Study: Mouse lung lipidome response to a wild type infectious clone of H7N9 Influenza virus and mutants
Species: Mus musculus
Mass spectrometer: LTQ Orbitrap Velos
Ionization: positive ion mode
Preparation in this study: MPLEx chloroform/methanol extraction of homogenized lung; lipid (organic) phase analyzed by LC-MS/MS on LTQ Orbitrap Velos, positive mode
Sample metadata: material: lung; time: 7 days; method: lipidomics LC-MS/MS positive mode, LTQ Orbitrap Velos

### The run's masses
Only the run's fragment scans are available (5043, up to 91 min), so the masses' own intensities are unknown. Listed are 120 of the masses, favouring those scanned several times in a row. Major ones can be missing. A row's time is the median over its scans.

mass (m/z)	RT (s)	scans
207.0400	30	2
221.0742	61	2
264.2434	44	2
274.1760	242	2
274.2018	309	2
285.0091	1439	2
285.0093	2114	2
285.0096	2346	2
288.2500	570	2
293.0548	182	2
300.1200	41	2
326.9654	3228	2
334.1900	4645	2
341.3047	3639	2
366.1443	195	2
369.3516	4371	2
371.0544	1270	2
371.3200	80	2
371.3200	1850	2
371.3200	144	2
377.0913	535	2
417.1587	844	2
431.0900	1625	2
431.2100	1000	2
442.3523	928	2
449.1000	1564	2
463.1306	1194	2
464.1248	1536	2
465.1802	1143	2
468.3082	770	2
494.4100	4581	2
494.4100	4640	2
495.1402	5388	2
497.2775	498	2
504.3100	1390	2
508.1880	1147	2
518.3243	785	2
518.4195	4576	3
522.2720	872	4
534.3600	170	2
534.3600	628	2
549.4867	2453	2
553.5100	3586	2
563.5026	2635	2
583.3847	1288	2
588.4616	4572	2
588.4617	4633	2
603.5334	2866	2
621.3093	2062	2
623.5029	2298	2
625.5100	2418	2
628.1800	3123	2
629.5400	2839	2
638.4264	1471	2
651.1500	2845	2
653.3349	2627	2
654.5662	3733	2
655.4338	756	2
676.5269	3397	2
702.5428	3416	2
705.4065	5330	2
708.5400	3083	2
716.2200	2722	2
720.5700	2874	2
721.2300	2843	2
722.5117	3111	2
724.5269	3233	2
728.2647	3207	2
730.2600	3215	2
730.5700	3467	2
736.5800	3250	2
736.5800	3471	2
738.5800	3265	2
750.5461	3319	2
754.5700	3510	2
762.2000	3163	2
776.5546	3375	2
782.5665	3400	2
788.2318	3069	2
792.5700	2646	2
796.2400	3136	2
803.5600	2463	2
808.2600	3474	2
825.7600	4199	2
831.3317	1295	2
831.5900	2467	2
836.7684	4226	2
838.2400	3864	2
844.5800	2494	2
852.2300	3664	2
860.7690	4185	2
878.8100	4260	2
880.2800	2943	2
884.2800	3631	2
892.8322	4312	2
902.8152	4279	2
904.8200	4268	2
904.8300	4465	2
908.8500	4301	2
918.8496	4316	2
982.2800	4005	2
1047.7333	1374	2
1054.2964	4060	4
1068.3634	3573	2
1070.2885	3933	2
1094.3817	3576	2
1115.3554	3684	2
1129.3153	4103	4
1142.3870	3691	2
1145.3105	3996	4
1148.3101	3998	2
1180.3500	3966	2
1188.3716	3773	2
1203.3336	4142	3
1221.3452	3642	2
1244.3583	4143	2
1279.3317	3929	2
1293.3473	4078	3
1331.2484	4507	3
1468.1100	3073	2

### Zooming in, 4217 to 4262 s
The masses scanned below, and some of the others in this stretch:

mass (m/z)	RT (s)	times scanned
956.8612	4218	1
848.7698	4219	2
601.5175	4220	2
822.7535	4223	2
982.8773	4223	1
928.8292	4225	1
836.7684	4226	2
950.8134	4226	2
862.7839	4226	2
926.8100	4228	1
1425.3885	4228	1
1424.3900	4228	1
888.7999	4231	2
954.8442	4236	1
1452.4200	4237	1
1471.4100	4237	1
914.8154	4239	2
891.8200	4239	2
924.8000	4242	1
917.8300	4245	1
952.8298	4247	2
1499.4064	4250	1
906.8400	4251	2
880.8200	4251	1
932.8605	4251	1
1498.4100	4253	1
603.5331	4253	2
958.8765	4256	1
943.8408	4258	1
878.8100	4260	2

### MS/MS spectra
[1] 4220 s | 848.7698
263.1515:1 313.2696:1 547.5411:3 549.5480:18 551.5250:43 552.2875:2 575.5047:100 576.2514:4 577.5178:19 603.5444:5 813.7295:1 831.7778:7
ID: The ion is C53H102NO6+. (p = 0.92). Class: Glycerolipids. This scan alone may not settle the call.
Peak assignments: m/z 577.5178 C37H69O4+; m/z 575.5047 C37H67O4+

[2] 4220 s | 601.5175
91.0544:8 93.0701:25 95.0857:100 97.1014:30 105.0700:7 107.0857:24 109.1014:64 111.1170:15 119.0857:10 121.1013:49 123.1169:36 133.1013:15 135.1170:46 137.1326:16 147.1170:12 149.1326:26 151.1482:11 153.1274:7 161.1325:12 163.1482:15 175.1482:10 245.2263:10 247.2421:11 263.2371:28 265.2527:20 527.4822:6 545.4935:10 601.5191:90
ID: Ion C39H69O4+, likely [M+H-H2O]+ of C39H70O5; structure open. (p = 0.85).
Peak assignments: m/z 601.5191 C39H69O4+ precursor; m/z 545.4935 C36H65O3+ (C3H4O lost); m/z 527.4822 C36H63O2+ (C3H6O2 lost); m/z 265.2527 C18H33O+; m/z 263.2371 C18H31O+; m/z 247.2421 C18H31+; m/z 245.2263 C18H29+; m/z 175.1482 C13H19+; m/z 163.1482 C12H19+; m/z 161.1325 C12H17+; m/z 153.1274 C10H17O+; m/z 151.1482 C11H19+; m/z 149.1326 C11H17+; m/z 147.1170 C11H15+; m/z 137.1326 C10H17+; m/z 135.1170 C10H15+; m/z 133.1013 C10H13+; m/z 123.1169 C9H15+; m/z 121.1013 C9H13+; m/z 119.0857 C9H11+; m/z 111.1170 C8H15+; m/z 109.1014 C8H13+; m/z 107.0857 C8H11+; m/z 105.0700 C8H9+; m/z 97.1014 C7H13+; m/z 95.0857 C7H11+; m/z 93.0701 C7H9+; m/z 91.0544 C7H7+

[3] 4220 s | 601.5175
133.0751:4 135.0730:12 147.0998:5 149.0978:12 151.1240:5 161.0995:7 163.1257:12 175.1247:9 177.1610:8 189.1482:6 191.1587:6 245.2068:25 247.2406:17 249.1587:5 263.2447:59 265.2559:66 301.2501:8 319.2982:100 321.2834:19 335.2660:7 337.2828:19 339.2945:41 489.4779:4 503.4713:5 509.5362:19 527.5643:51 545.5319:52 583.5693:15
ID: Ion formula probably C39H69O4+.

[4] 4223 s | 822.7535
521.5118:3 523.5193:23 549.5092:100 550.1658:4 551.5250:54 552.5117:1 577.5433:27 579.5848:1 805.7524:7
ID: Ion formula probably C51H100NO6+. (p = 0.78)

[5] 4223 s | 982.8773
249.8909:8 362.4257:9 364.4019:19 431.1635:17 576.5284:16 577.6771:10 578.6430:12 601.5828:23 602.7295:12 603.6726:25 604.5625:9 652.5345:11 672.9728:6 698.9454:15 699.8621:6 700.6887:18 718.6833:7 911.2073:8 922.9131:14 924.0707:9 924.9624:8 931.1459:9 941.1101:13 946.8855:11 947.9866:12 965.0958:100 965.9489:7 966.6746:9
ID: Ion formula probably C63H116NO6+.

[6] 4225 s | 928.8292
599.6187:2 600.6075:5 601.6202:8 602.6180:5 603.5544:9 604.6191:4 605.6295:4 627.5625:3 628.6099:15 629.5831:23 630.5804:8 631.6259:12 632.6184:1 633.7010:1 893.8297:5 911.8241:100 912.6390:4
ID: Ion formula probably C59H110NO6+.

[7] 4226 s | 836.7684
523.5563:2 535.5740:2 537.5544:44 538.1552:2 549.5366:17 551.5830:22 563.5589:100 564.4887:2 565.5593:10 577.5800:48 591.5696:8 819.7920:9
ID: The ion is C52H102NO6+. This scan alone may not settle the call.

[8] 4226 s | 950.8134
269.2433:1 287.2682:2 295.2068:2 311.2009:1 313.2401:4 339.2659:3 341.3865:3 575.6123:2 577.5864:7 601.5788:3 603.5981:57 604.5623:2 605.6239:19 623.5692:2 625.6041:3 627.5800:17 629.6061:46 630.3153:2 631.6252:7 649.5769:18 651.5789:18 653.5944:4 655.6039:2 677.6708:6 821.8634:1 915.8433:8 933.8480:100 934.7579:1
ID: Ion formula probably C61H108NO6+. (p = 0.76).
Peak assignments: m/z 649.5769 C41H77O5+; m/z 629.6061 C39H81O5+; m/z 605.6239 C41H81O2+

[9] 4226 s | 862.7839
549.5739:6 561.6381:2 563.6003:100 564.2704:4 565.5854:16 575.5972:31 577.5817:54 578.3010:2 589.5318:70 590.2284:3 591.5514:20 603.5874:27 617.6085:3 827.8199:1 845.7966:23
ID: Ion formula probably C54H104NO6+. This scan alone may not settle the call.

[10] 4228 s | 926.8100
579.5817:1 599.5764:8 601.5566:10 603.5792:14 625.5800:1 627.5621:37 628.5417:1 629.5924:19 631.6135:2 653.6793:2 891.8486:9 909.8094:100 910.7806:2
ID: Ion formula probably C59H106NO6+. The selected precursor is its M+2 isotope peak.

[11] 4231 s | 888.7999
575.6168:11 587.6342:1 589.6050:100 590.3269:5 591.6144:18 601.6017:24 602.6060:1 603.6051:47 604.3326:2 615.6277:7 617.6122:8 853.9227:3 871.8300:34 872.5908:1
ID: Ion formula probably C56H106NO6+. This scan alone may not settle the call.

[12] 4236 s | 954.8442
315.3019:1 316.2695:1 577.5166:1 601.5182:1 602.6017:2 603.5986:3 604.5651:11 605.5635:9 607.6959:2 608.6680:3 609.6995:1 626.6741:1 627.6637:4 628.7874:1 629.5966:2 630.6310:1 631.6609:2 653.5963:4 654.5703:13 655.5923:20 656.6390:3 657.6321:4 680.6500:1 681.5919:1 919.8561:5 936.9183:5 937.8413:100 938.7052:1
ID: Ion formula probably C61H112NO6+. (p = 0.76). Class: Glycerolipids.
Peak assignments: m/z 937.8413 C61H111NO5+•; m/z 655.5923 C43H77NO3+•; m/z 605.5635 C43H73O+; m/z 604.5651 C39H74NO3+

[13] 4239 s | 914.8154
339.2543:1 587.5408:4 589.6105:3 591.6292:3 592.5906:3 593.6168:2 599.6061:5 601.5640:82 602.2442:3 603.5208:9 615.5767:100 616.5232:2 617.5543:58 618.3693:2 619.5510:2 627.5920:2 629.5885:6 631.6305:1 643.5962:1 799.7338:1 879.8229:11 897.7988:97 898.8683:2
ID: The ion is C58H108NO6+. (p = 0.95).
Peak assignments: m/z 629.5885 C42H77O3+

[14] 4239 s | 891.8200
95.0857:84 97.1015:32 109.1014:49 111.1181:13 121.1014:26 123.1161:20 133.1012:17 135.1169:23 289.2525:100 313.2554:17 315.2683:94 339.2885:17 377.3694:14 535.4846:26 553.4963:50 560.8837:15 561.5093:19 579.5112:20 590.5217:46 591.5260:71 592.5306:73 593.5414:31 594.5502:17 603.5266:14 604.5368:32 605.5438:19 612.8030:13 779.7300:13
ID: Small ions: 135.1169 C10H15+, 133.1012 C10H13+, 123.1161 C9H15+, 121.1014 C9H13+, 109.1014 C8H13+, 97.1015 C7H13+, 95.0857 C7H11+.

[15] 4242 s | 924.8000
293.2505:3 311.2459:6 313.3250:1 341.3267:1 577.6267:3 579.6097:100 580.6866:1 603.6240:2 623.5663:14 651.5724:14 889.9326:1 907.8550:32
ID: Ion formula probably C59H106NO6+.
Peak assignments: m/z 651.5724 C44H75O3+; m/z 623.5663 C42H73NO2+•; m/z 579.6097 C39H79O2+

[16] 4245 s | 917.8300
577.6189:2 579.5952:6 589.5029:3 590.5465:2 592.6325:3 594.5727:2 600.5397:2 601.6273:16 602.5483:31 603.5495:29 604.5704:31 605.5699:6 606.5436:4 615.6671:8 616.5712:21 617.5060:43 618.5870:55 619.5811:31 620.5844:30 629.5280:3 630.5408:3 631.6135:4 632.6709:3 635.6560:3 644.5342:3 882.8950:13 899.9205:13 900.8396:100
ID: Ion formula probably C57H109N2O6+. Another ion of the same compound would help confirm this.

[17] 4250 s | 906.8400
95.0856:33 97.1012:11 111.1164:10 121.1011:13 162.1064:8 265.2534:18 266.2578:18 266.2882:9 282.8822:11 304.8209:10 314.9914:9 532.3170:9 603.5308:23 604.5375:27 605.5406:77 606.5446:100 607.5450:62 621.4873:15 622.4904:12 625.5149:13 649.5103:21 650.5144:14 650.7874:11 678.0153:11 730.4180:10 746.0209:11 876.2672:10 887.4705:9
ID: Ion formula probably C57H110NO6+. The selected precursor is its M+2 isotope peak.

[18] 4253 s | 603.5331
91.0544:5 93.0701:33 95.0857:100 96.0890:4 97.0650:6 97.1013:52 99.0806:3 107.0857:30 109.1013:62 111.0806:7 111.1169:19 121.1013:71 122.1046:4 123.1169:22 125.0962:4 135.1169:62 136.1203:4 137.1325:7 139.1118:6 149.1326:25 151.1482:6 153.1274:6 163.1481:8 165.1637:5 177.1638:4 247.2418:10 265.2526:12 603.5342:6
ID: The ion is C39H71O4+. (p = 1.00).
Peak assignments: m/z 603.5342 C39H71O4+ precursor; m/z 265.2526 C18H33O+; m/z 247.2418 C18H31+; m/z 165.1637 C12H21+; m/z 163.1481 C12H19+; m/z 153.1274 C10H17O+; m/z 151.1482 C11H19+; m/z 149.1326 C11H17+; m/z 139.1118 C9H15O+; m/z 137.1325 C10H17+; m/z 135.1169 C10H15+; m/z 123.1169 C9H15+; m/z 121.1013 C9H13+; m/z 111.1169 C8H15+; m/z 111.0806 C7H11O+; m/z 109.1013 C8H13+; m/z 107.0857 C8H11+; m/z 97.1013 C7H13+; m/z 97.0650 C6H9O+; m/z 95.0857 C7H11+; m/z 93.0701 C7H9+; m/z 91.0544 C7H7+

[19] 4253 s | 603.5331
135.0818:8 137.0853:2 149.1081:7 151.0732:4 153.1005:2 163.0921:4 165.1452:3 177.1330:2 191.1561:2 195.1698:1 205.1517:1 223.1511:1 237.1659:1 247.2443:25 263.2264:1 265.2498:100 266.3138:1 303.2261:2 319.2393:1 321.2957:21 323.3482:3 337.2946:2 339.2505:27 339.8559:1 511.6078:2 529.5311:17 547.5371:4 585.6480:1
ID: The ion is C39H71O4+. This scan alone may not settle the call.

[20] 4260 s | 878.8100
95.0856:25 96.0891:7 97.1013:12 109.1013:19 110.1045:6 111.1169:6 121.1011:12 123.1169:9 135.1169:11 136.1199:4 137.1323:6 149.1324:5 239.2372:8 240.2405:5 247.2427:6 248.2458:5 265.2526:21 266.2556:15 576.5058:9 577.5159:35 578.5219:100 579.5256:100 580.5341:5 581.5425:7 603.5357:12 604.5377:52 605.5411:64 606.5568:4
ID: Ion formula probably C55H106NO6+. The selected precursor is its M+2 isotope peak.

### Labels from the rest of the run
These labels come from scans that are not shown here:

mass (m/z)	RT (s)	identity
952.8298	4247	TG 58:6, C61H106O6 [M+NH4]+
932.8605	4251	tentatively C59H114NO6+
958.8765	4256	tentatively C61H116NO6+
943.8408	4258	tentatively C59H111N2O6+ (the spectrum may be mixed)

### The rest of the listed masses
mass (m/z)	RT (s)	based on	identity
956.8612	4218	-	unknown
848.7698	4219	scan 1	probably C53H102NO6+
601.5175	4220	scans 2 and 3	probably C39H70O5 [M+H-H2O]+
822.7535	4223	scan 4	tentatively C51H100NO6+
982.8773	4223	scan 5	tentatively C63H116NO6+
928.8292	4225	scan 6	tentatively C59H110NO6+
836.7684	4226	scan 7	probably C52H102NO6+
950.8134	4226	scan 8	tentatively C61H108NO6+
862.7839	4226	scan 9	tentatively C54H104NO6+
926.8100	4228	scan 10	perhaps an isotope peak of C59H106NO6+
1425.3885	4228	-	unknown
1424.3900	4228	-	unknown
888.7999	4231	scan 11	tentatively C56H106NO6+
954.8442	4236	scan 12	tentatively C61H112NO6+
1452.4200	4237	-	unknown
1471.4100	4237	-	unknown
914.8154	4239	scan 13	C58H108NO6+
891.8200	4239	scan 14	unknown
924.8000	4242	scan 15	tentatively C59H106NO6+
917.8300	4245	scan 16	tentatively C57H109N2O6+
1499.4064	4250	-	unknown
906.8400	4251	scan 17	perhaps an isotope peak of C57H110NO6+
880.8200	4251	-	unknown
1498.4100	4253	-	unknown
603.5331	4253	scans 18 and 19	C39H71O4+
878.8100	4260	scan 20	perhaps an isotope peak of C55H106NO6+